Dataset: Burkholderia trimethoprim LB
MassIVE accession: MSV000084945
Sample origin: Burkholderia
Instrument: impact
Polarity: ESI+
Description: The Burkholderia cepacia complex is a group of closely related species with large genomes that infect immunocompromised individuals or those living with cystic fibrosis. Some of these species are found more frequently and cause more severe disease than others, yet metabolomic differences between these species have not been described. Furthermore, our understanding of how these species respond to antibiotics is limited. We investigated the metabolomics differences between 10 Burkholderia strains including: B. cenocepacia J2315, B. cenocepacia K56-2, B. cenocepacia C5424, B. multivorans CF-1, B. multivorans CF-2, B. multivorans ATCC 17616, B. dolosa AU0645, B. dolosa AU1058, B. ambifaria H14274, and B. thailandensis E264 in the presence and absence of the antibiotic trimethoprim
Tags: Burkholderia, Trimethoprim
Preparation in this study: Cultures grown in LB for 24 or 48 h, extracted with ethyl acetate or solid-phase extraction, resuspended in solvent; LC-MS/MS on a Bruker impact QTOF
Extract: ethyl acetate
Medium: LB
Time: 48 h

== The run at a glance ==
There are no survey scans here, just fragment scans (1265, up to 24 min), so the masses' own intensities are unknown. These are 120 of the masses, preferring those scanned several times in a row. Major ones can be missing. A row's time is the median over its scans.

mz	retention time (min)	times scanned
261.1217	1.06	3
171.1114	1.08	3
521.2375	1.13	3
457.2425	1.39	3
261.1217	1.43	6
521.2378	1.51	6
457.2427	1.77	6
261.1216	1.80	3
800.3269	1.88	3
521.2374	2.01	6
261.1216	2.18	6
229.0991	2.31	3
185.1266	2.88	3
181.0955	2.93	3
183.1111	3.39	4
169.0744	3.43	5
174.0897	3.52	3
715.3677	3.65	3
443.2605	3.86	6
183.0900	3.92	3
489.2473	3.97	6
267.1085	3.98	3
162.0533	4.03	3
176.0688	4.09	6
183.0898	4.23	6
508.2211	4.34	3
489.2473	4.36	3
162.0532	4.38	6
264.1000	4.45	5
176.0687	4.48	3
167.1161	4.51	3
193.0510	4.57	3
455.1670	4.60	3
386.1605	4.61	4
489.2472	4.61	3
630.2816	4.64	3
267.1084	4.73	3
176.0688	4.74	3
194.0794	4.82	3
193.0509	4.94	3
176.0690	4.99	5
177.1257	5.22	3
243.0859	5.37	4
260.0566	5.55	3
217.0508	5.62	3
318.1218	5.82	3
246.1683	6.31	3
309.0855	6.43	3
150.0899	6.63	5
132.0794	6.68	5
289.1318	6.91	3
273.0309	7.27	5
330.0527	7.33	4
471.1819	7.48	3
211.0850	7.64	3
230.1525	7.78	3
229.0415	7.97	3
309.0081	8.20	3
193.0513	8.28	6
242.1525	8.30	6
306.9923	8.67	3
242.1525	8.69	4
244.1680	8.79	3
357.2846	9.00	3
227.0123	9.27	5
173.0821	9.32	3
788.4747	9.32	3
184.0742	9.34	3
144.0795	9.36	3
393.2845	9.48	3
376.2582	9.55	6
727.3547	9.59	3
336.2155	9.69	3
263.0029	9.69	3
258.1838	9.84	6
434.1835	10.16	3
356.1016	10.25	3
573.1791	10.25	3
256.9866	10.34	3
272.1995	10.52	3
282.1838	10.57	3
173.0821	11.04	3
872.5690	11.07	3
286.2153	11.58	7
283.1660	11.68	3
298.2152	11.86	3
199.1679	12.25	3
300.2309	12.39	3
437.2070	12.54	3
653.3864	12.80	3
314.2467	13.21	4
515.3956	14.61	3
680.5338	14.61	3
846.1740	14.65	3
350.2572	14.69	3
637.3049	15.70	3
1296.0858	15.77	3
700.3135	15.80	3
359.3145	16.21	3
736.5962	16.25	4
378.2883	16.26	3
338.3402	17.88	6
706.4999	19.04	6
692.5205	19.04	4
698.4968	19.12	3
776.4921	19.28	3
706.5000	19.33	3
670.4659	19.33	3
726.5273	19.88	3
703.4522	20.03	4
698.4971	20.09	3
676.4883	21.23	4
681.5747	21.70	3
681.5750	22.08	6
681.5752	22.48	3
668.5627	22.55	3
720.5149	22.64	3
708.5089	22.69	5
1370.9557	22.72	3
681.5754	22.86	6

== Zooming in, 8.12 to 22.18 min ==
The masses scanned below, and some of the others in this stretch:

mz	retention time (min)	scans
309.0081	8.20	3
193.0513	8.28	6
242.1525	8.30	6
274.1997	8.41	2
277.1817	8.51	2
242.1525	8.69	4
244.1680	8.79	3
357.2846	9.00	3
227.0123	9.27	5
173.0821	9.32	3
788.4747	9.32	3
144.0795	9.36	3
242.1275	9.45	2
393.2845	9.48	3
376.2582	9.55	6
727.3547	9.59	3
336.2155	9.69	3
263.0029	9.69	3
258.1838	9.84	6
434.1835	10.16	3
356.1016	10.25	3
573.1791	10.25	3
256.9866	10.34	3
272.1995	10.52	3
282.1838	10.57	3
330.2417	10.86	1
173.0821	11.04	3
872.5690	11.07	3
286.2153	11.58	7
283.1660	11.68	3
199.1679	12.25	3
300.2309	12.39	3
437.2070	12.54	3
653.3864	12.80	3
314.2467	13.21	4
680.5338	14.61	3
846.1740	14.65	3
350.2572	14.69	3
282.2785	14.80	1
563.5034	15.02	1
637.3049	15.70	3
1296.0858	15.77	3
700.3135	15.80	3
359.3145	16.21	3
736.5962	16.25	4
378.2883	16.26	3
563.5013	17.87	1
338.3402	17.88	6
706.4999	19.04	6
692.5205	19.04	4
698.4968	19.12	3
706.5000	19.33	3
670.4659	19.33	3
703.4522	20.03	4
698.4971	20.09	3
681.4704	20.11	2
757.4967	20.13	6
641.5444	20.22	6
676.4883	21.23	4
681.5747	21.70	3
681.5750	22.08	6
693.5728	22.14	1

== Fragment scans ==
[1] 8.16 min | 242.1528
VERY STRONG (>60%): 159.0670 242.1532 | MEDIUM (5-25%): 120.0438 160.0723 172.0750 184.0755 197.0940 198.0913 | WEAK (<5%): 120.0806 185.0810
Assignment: [M+H]+ of C16H19NO. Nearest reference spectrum 2-(hept-2-en-1-yl)quinolin-4(1H)-one, c1ccc2c(=O)cc(CC=CCCCC)[nH]c2c1; the fit is partial, so an isomer is as likely.
Annotated peaks: m/z 120.0438 C7H6NO+ (C9H14 lost) | m/z 172.0750 C11H10NO+ (C5H10 lost) | m/z 184.0755 C12H10NO+ (C4H10 lost) | m/z 198.0913 C13H12NO+ (C3H8 lost) | m/z 242.1532 C16H20NO+ (precursor)

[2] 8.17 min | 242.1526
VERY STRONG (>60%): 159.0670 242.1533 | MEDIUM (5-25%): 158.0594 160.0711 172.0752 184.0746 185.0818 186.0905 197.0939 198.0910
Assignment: Putatively 2-(hept-2-en-1-yl)quinolin-4(1H)-one (C16H19NO, [M+H]+): c12ccccc1c(=O)cc(CC=CCCCC)[nH]2.
Annotated peaks: m/z 158.0594 C10H8NO+ (C6H12 lost) | m/z 172.0752 C11H10NO+ (C5H10 lost) | m/z 186.0905 C12H12NO+ (C4H8 lost) | m/z 198.0910 C13H12NO+ (C3H8 lost) | m/z 242.1533 C16H20NO+ (precursor)

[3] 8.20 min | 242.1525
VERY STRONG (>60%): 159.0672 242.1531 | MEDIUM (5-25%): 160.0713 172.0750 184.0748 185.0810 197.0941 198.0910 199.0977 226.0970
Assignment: [M+H]+, C16H19NO, CCCCC=CCc1cc(=O)c2ccccc2[nH]1, 2-(hept-2-en-1-yl)quinolin-4(1H)-one [level 2]. Belongs to Organoheterocyclic compounds > Quinolines and derivatives.
Annotated peaks: m/z 172.0750 C11H10NO+ (C5H10 lost) | m/z 184.0748 C12H10NO+ (C4H10 lost) | m/z 198.0910 C13H12NO+ (C3H8 lost) | m/z 242.1531 C16H20NO+ (precursor)

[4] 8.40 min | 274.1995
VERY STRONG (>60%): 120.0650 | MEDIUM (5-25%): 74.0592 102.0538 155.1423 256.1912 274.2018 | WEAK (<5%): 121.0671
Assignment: Likely formula C14H27NO4 ([M+H]+, ion C14H28NO4+). Confidence 0.77.
Annotated peaks: m/z 74.0592 C3H8NO+ | m/z 102.0538 C4H8NO2+ (C10H20O2 lost) | m/z 120.0650 C4H10NO3+ (C10H18O lost) | m/z 155.1423 C10H19O+ (C4H9NO3 lost) | m/z 256.1912 C14H26NO3+ (H2O lost) | m/z 274.2018 C14H28NO4+ (precursor)

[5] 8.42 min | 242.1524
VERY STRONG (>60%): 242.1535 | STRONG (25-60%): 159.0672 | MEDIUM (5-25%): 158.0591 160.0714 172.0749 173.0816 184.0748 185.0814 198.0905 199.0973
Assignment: Putatively 2-(hept-2-en-1-yl)quinolin-4(1H)-one (C16H19NO, [M+H]+): CCCCC=CCc1cc(=O)c2ccccc2[nH]1. Compound class: Organoheterocyclic compounds > Quinolines and derivatives.
Annotated peaks: m/z 158.0591 C10H8NO+ (C6H12 lost) | m/z 172.0749 C11H10NO+ (C5H10 lost) | m/z 184.0748 C12H10NO+ (C4H10 lost) | m/z 198.0905 C13H12NO+ (C3H8 lost) | m/z 242.1535 C16H20NO+ (precursor)

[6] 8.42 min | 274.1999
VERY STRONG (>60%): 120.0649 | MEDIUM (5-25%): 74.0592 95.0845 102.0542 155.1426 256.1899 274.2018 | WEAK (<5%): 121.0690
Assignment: Likely formula C14H27NO4 ([M+H]+, ion C14H28NO4+). Confidence 0.96.
Possible structures for C14H27NO4 [M+H]+ (probability): Thr-C10:0, CCCCCCCCCC(=O)NC(C(=O)O)C(C)O (in silico), p=11% | other, p=89%
Annotated peaks: m/z 74.0592 C3H8NO+ | m/z 95.0845 C7H11+ (C7H17NO4 lost) | m/z 102.0542 C4H8NO2+ (C10H20O2 lost) | m/z 120.0649 C4H10NO3+ (C10H18O lost) | m/z 155.1426 C10H19O+ (C4H9NO3 lost) | m/z 256.1899 C14H26NO3+ (H2O lost) | m/z 274.2018 C14H28NO4+ (precursor)

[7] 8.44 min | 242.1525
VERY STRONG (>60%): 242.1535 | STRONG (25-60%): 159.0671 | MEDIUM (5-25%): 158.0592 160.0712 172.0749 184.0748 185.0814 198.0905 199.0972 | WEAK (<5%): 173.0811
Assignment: 2-(hept-2-en-1-yl)quinolin-4(1H)-one, C16H19NO, [M+H]+, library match (level 2). SMILES CCCCC=CCc1cc(=O)c2ccccc2[nH]1.
Annotated peaks: m/z 158.0592 C10H8NO+ (C6H12 lost) | m/z 172.0749 C11H10NO+ (C5H10 lost) | m/z 184.0748 C12H10NO+ (C4H10 lost) | m/z 198.0905 C13H12NO+ (C3H8 lost) | m/z 242.1535 C16H20NO+ (precursor)

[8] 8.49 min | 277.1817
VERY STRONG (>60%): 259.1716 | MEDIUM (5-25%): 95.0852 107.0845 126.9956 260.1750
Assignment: Likely formula C14H28O3S ([M+H]+, ion C14H29O3S+). Confidence 0.94.
Possible structures for C14H28O3S [M+H]+ (probability): 2-dodecylsulfinylacetic acid, CCCCCCCCCCCCS(=O)CC(=O)O, p=11% | 2-(2-hydroxydodecylsulfanyl)acetic acid, CCCCCCCCCCC(O)CSCC(=O)O, p=3% | other, p=86%
Annotated peaks: m/z 95.0852 C7H11+ | m/z 107.0845 C8H11+ | m/z 259.1716 C14H27O2S+ (H2O lost)

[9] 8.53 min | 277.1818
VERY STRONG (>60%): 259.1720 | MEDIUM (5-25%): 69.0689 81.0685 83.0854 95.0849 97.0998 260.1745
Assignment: Likely formula C14H28O3S ([M+H]+, ion C14H29O3S+). Confidence 0.93.
Possible structures for C14H28O3S [M+H]+ (probability): 2-dodecylsulfinylacetic acid, CCCCCCCCCCCCS(=O)CC(=O)O, p=11% | 2-(2-hydroxydodecylsulfanyl)acetic acid, CCCCCCCCCCC(O)CSCC(=O)O, p=3% | other, p=86%
Annotated peaks: m/z 69.0689 C5H9+ | m/z 81.0685 C6H9+ | m/z 83.0854 C6H11+ (C8H18O3S lost) | m/z 95.0849 C7H11+ | m/z 97.0998 C7H13+ (C7H16O3S lost) | m/z 259.1720 C14H27O2S+ (H2O lost)

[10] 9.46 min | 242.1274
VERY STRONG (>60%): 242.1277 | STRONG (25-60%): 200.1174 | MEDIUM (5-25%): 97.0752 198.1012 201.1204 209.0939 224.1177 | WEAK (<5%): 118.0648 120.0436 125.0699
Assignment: Likely formula C14H15N3O ([M+H]+, ion C14H16N3O+). Confidence 0.98. Likely class: Organooxygen compounds.
Annotated peaks: m/z 97.0752 C5H9N2+ (C9H7NO lost) | m/z 118.0648 C8H8N+ (C6H8N2O lost) | m/z 120.0436 C7H6NO+ (C7H10N2 lost) | m/z 125.0699 C6H9N2O+ (C8H7N lost) | m/z 198.1012 C12H12N3+ (C2H4O lost) | m/z 200.1174 C12H14N3+ (C2H2O lost) | m/z 224.1177 C14H14N3+ (H2O lost) | m/z 242.1277 C14H16N3O+ (precursor)

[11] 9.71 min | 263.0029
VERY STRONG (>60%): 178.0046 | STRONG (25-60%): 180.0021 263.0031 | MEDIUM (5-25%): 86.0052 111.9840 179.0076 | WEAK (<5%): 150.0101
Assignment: Likely formula C12H7ClN2OS ([M+H]+, ion C12H8ClN2OS+). Confidence 0.99. Likely class: Indoles and derivatives.
Annotated peaks: m/z 86.0052 C3H4NS+ (C9H4ClNO lost) | m/z 111.9840 C4H2NOS+ (C8H6ClN lost) | m/z 150.0101 C8H5ClN+ (C4H3NOS lost) | m/z 178.0046 C9H5ClNO+ (C3H3NS lost) | m/z 263.0031 C12H8ClN2OS+ (precursor)

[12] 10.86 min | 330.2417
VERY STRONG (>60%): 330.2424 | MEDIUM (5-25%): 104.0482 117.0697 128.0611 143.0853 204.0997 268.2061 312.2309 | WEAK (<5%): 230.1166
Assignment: The ion is C21H32NO2+. Confidence 0.94.
Annotated peaks: m/z 104.0482 C7H6N+ | m/z 117.0697 C9H9+ | m/z 143.0853 C11H11+ (C10H21NO2 lost) | m/z 204.0997 C12H14NO2+ (C9H18 lost) | m/z 230.1166 C14H16NO2+ (C7H16 lost) | m/z 268.2061 C19H26N+ (C2H6O2 lost) | m/z 312.2309 C21H30NO+ (H2O lost) | m/z 330.2424 C21H32NO2+ (precursor)

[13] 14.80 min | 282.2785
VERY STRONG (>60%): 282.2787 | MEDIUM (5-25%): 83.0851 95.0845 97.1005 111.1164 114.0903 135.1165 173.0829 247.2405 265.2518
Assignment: The ion is C18H36NO+. Confidence 0.99.
Annotated peaks: m/z 83.0851 C6H11+ (C12H25NO lost) | m/z 95.0845 C7H11+ (C11H25NO lost) | m/z 97.1005 C7H13+ (C11H23NO lost) | m/z 111.1164 C8H15+ (C10H21NO lost) | m/z 114.0903 C6H12NO+ (C12H24 lost) | m/z 135.1165 C10H15+ | m/z 247.2405 C18H31+ (H2O + NH3 lost) | m/z 265.2518 C18H33O+ (NH3 lost) | m/z 282.2787 C18H36NO+ (precursor)

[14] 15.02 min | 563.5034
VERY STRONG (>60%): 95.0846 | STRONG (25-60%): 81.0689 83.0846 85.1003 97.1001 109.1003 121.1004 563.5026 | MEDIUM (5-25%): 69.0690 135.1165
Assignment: Likely formula C36H68O5 ([M+H-H2O]+, ion C36H67O4+). Confidence 0.91. Likely class: Glycerolipids.
Annotated peaks: m/z 69.0690 C5H9+ | m/z 81.0689 C6H9+ | m/z 83.0846 C6H11+ | m/z 85.1003 C6H13+ | m/z 95.0846 C7H11+ | m/z 97.1001 C7H13+ | m/z 109.1003 C8H13+ | m/z 121.1004 C9H13+ | m/z 135.1165 C10H15+ | m/z 563.5026 C36H67O4+ (precursor)

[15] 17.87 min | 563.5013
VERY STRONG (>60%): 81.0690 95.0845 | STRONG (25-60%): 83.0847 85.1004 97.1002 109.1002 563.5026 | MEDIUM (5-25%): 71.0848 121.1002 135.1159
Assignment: The ion is C36H67O4+. Confidence 0.99. Likely class: Glycerolipids.
Annotated peaks: m/z 71.0848 C5H11+ | m/z 81.0690 C6H9+ | m/z 83.0847 C6H11+ | m/z 85.1004 C6H13+ | m/z 95.0845 C7H11+ | m/z 97.1002 C7H13+ | m/z 109.1002 C8H13+ | m/z 121.1002 C9H13+ | m/z 135.1159 C10H15+ | m/z 563.5026 C36H67O4+ (precursor)

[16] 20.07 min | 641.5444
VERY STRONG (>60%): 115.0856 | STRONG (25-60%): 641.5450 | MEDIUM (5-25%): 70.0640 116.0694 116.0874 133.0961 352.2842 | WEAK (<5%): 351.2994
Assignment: Likely formula C37H72N2O6 ([M+H]+, ion C37H73N2O6+). Confidence 0.84. Likely class: Carboxylic acids and derivatives.
Annotated peaks: m/z 70.0640 C4H8N+ | m/z 115.0856 C5H11N2O+ | m/z 116.0694 C5H10NO2+ | m/z 133.0961 C5H13N2O2+ | m/z 352.2842 C21H38NO3+ | m/z 641.5450 C37H73N2O6+ (precursor)

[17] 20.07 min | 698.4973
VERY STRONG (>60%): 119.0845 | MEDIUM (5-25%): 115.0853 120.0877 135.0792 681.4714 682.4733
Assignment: Likely formula C42H64O7 ([M+NH4]+, ion C42H68NO7+). Confidence 0.72.
Possible structures for C42H64O7 [M+NH4]+ (probability): CCCCCCCCCCCCCCCCCC(=O)OCC(O)C1OC(c2ccc(C)c(C)c2)OC2COC(c3ccc(C)c(C)c3)OC21, p=33% | other, p=67%
Annotated peaks: m/z 119.0845 C9H11+ | m/z 135.0792 C9H11O+ | m/z 681.4714 C42H65O7+ (NH3 lost)

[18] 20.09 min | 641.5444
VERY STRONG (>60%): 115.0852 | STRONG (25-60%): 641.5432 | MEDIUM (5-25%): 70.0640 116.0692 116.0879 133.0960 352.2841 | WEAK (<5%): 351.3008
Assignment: Likely formula C37H72N2O6 ([M+H]+, ion C37H73N2O6+). Confidence 0.84. Likely class: Carboxylic acids and derivatives.
Annotated peaks: m/z 70.0640 C4H8N+ | m/z 115.0852 C5H11N2O+ | m/z 116.0692 C5H10NO2+ | m/z 133.0960 C5H13N2O2+ | m/z 352.2841 C21H38NO3+ | m/z 641.5432 C37H73N2O6+ (precursor)

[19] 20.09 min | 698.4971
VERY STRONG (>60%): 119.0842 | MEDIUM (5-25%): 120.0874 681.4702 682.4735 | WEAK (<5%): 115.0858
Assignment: Likely formula C42H64O7 ([M+NH4]+, ion C42H68NO7+). Confidence 0.72.
Possible structures for C42H64O7 [M+NH4]+ (probability): CCCCCCCCCCCCCCCCCC(=O)OCC(O)C1OC(c2ccc(C)c(C)c2)OC2COC(c3ccc(C)c(C)c3)OC21, p=33% | other, p=67%
Annotated peaks: m/z 119.0842 C9H11+ | m/z 681.4702 C42H65O7+ (NH3 lost)

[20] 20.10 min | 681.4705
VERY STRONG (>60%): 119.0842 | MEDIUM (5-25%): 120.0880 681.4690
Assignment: Comes out with scan 17, and together they fit one molecule, C42H64O7, as [M+NH4]+ there and [M+H]+ here. The ion is then C42H65O7+.
Annotated peaks: m/z 119.0842 C9H11+ | m/z 681.4690 C42H65O7+ (precursor)

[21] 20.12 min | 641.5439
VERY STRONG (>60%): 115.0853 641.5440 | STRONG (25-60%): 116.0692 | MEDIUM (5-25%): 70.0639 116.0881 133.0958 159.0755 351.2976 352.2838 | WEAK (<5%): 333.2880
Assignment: Likely formula C37H72N2O6 ([M+H]+, ion C37H73N2O6+). Confidence 0.84. Likely class: Carboxylic acids and derivatives.
Annotated peaks: m/z 70.0639 C4H8N+ | m/z 115.0853 C5H11N2O+ | m/z 116.0692 C5H10NO2+ | m/z 133.0958 C5H13N2O2+ | m/z 159.0755 C6H11N2O3+ | m/z 333.2880 C21H37N2O+ | m/z 351.2976 C21H39N2O2+ | m/z 352.2838 C21H38NO3+ | m/z 641.5440 C37H73N2O6+ (precursor)

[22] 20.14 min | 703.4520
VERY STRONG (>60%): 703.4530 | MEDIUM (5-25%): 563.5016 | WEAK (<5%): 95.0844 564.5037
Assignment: Elutes with scan 17, and the two masses fit one molecule, C42H64O7, as [M+NH4]+ there and [M+Na]+ here. So this ion is probably C42H64NaO7+.

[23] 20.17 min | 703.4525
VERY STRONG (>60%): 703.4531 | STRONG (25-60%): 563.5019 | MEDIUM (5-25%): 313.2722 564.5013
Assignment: Appears at about the same time as scan 17, and the two masses fit one molecule, C42H64O7, as [M+NH4]+ there and [M+Na]+ here. So this ion is probably C42H64NaO7+.

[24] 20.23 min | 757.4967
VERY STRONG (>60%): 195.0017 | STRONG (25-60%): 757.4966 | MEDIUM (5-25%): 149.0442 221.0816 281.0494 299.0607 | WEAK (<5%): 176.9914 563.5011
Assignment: Best ion formula, uncertain: C39H75NaO10P+.
Annotated peaks: m/z 149.0442 C5H9O5+ | m/z 176.9914 C3H7NaO5P+ | m/z 195.0017 C3H9NaO6P+ | m/z 221.0816 C12H13O4+ | m/z 757.4966 C39H75NaO10P+ (precursor)

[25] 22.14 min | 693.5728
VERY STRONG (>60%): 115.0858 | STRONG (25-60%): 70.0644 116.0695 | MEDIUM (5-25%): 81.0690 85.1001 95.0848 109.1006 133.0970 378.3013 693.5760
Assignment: Likely formula C41H76N2O6 ([M+H]+, ion C41H77N2O6+). Confidence 0.90.
Annotated peaks: m/z 70.0644 C4H8N+ | m/z 81.0690 C6H9+ | m/z 85.1001 C6H13+ | m/z 95.0848 C7H11+ | m/z 109.1006 C8H13+ | m/z 115.0858 C5H11N2O+ | m/z 116.0695 C5H10NO2+ | m/z 133.0970 C5H13N2O2+ | m/z 693.5760 C41H77N2O6+ (precursor)

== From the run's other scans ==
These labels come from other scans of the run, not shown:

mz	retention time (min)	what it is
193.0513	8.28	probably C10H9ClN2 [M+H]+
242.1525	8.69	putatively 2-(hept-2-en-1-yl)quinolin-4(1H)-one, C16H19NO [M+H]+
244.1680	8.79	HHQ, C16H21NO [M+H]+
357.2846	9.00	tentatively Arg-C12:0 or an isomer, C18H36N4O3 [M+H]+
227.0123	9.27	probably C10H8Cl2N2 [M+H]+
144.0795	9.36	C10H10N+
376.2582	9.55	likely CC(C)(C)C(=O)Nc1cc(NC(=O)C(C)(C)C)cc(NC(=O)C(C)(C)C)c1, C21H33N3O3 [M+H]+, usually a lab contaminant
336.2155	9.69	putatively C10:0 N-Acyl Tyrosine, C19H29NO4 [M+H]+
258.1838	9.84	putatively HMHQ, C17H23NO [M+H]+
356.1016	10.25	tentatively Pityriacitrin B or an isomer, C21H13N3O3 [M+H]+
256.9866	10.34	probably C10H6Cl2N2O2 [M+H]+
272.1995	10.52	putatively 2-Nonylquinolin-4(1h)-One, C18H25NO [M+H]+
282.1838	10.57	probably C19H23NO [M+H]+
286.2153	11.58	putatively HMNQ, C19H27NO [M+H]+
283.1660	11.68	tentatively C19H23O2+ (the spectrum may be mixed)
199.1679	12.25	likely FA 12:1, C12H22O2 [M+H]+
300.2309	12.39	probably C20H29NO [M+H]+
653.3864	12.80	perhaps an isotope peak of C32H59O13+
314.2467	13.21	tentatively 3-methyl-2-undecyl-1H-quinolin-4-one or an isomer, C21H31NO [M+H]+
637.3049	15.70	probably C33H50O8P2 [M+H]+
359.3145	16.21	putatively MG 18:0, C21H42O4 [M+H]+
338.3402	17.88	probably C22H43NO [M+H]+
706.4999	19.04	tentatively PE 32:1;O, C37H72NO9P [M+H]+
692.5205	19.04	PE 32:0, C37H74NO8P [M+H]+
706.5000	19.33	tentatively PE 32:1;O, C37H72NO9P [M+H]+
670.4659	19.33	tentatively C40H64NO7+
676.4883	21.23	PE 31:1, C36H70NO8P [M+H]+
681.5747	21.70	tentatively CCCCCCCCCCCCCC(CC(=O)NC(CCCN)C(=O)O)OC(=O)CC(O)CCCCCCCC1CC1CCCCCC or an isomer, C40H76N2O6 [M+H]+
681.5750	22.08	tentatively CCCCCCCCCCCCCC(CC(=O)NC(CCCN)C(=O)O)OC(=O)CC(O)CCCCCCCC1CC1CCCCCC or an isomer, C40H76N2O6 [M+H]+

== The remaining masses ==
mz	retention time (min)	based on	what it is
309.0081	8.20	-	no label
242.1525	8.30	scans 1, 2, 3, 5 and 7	putatively 2-(hept-2-en-1-yl)quinolin-4(1H)-one, C16H19NO [M+H]+
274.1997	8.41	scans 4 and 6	probably C14H27NO4 [M+H]+
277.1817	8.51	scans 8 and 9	probably C14H28O3S [M+H]+
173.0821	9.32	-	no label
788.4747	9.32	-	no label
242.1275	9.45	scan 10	probably C14H15N3O [M+H]+
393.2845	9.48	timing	probably [M+NH4]+ of the molecule that gives 376.2582 (C21H33N3O3), usually a lab contaminant
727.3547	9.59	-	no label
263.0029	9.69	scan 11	probably C12H7ClN2OS [M+H]+
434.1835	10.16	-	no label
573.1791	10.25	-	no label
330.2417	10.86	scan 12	C21H32NO2+
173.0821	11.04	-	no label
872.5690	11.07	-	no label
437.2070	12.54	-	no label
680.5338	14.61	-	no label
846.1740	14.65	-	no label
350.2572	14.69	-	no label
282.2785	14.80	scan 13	C18H36NO+
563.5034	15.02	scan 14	probably C36H68O5 [M+H-H2O]+
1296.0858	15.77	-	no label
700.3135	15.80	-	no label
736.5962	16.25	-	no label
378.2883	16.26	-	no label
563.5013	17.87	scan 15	C36H67O4+
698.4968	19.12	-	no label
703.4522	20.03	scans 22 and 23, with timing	probably [M+Na]+ of the molecule that gives 698.4971 (C42H64O7)
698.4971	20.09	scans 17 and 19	probably C42H64O7 [M+NH4]+
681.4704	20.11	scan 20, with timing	probably [M+H]+ of the molecule that gives 698.4971 (C42H64O7)
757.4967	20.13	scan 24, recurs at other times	tentatively C39H75NaO10P+ (perhaps background, or a peak's tail)
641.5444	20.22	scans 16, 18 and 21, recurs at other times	probably C37H72N2O6 [M+H]+ (perhaps background, or a peak's tail)
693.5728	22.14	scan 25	probably C41H76N2O6 [M+H]+

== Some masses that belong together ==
- At 9.55 min, 2 masses probably come from one molecule, likely CC(C)(C)C(=O)Nc1cc(NC(=O)C(C)(C)C)cc(NC(=O)C(C)(C)C)c1 (C21H33N3O3), usually a lab contaminant: 376.2582 [M+H]+ and 393.2845 [M+NH4]+.
- At 20.09 min, 3 masses probably come from one molecule, C42H64O7: 698.4971 [M+NH4]+, 681.4704 [M+H]+ and 703.4522 [M+Na]+.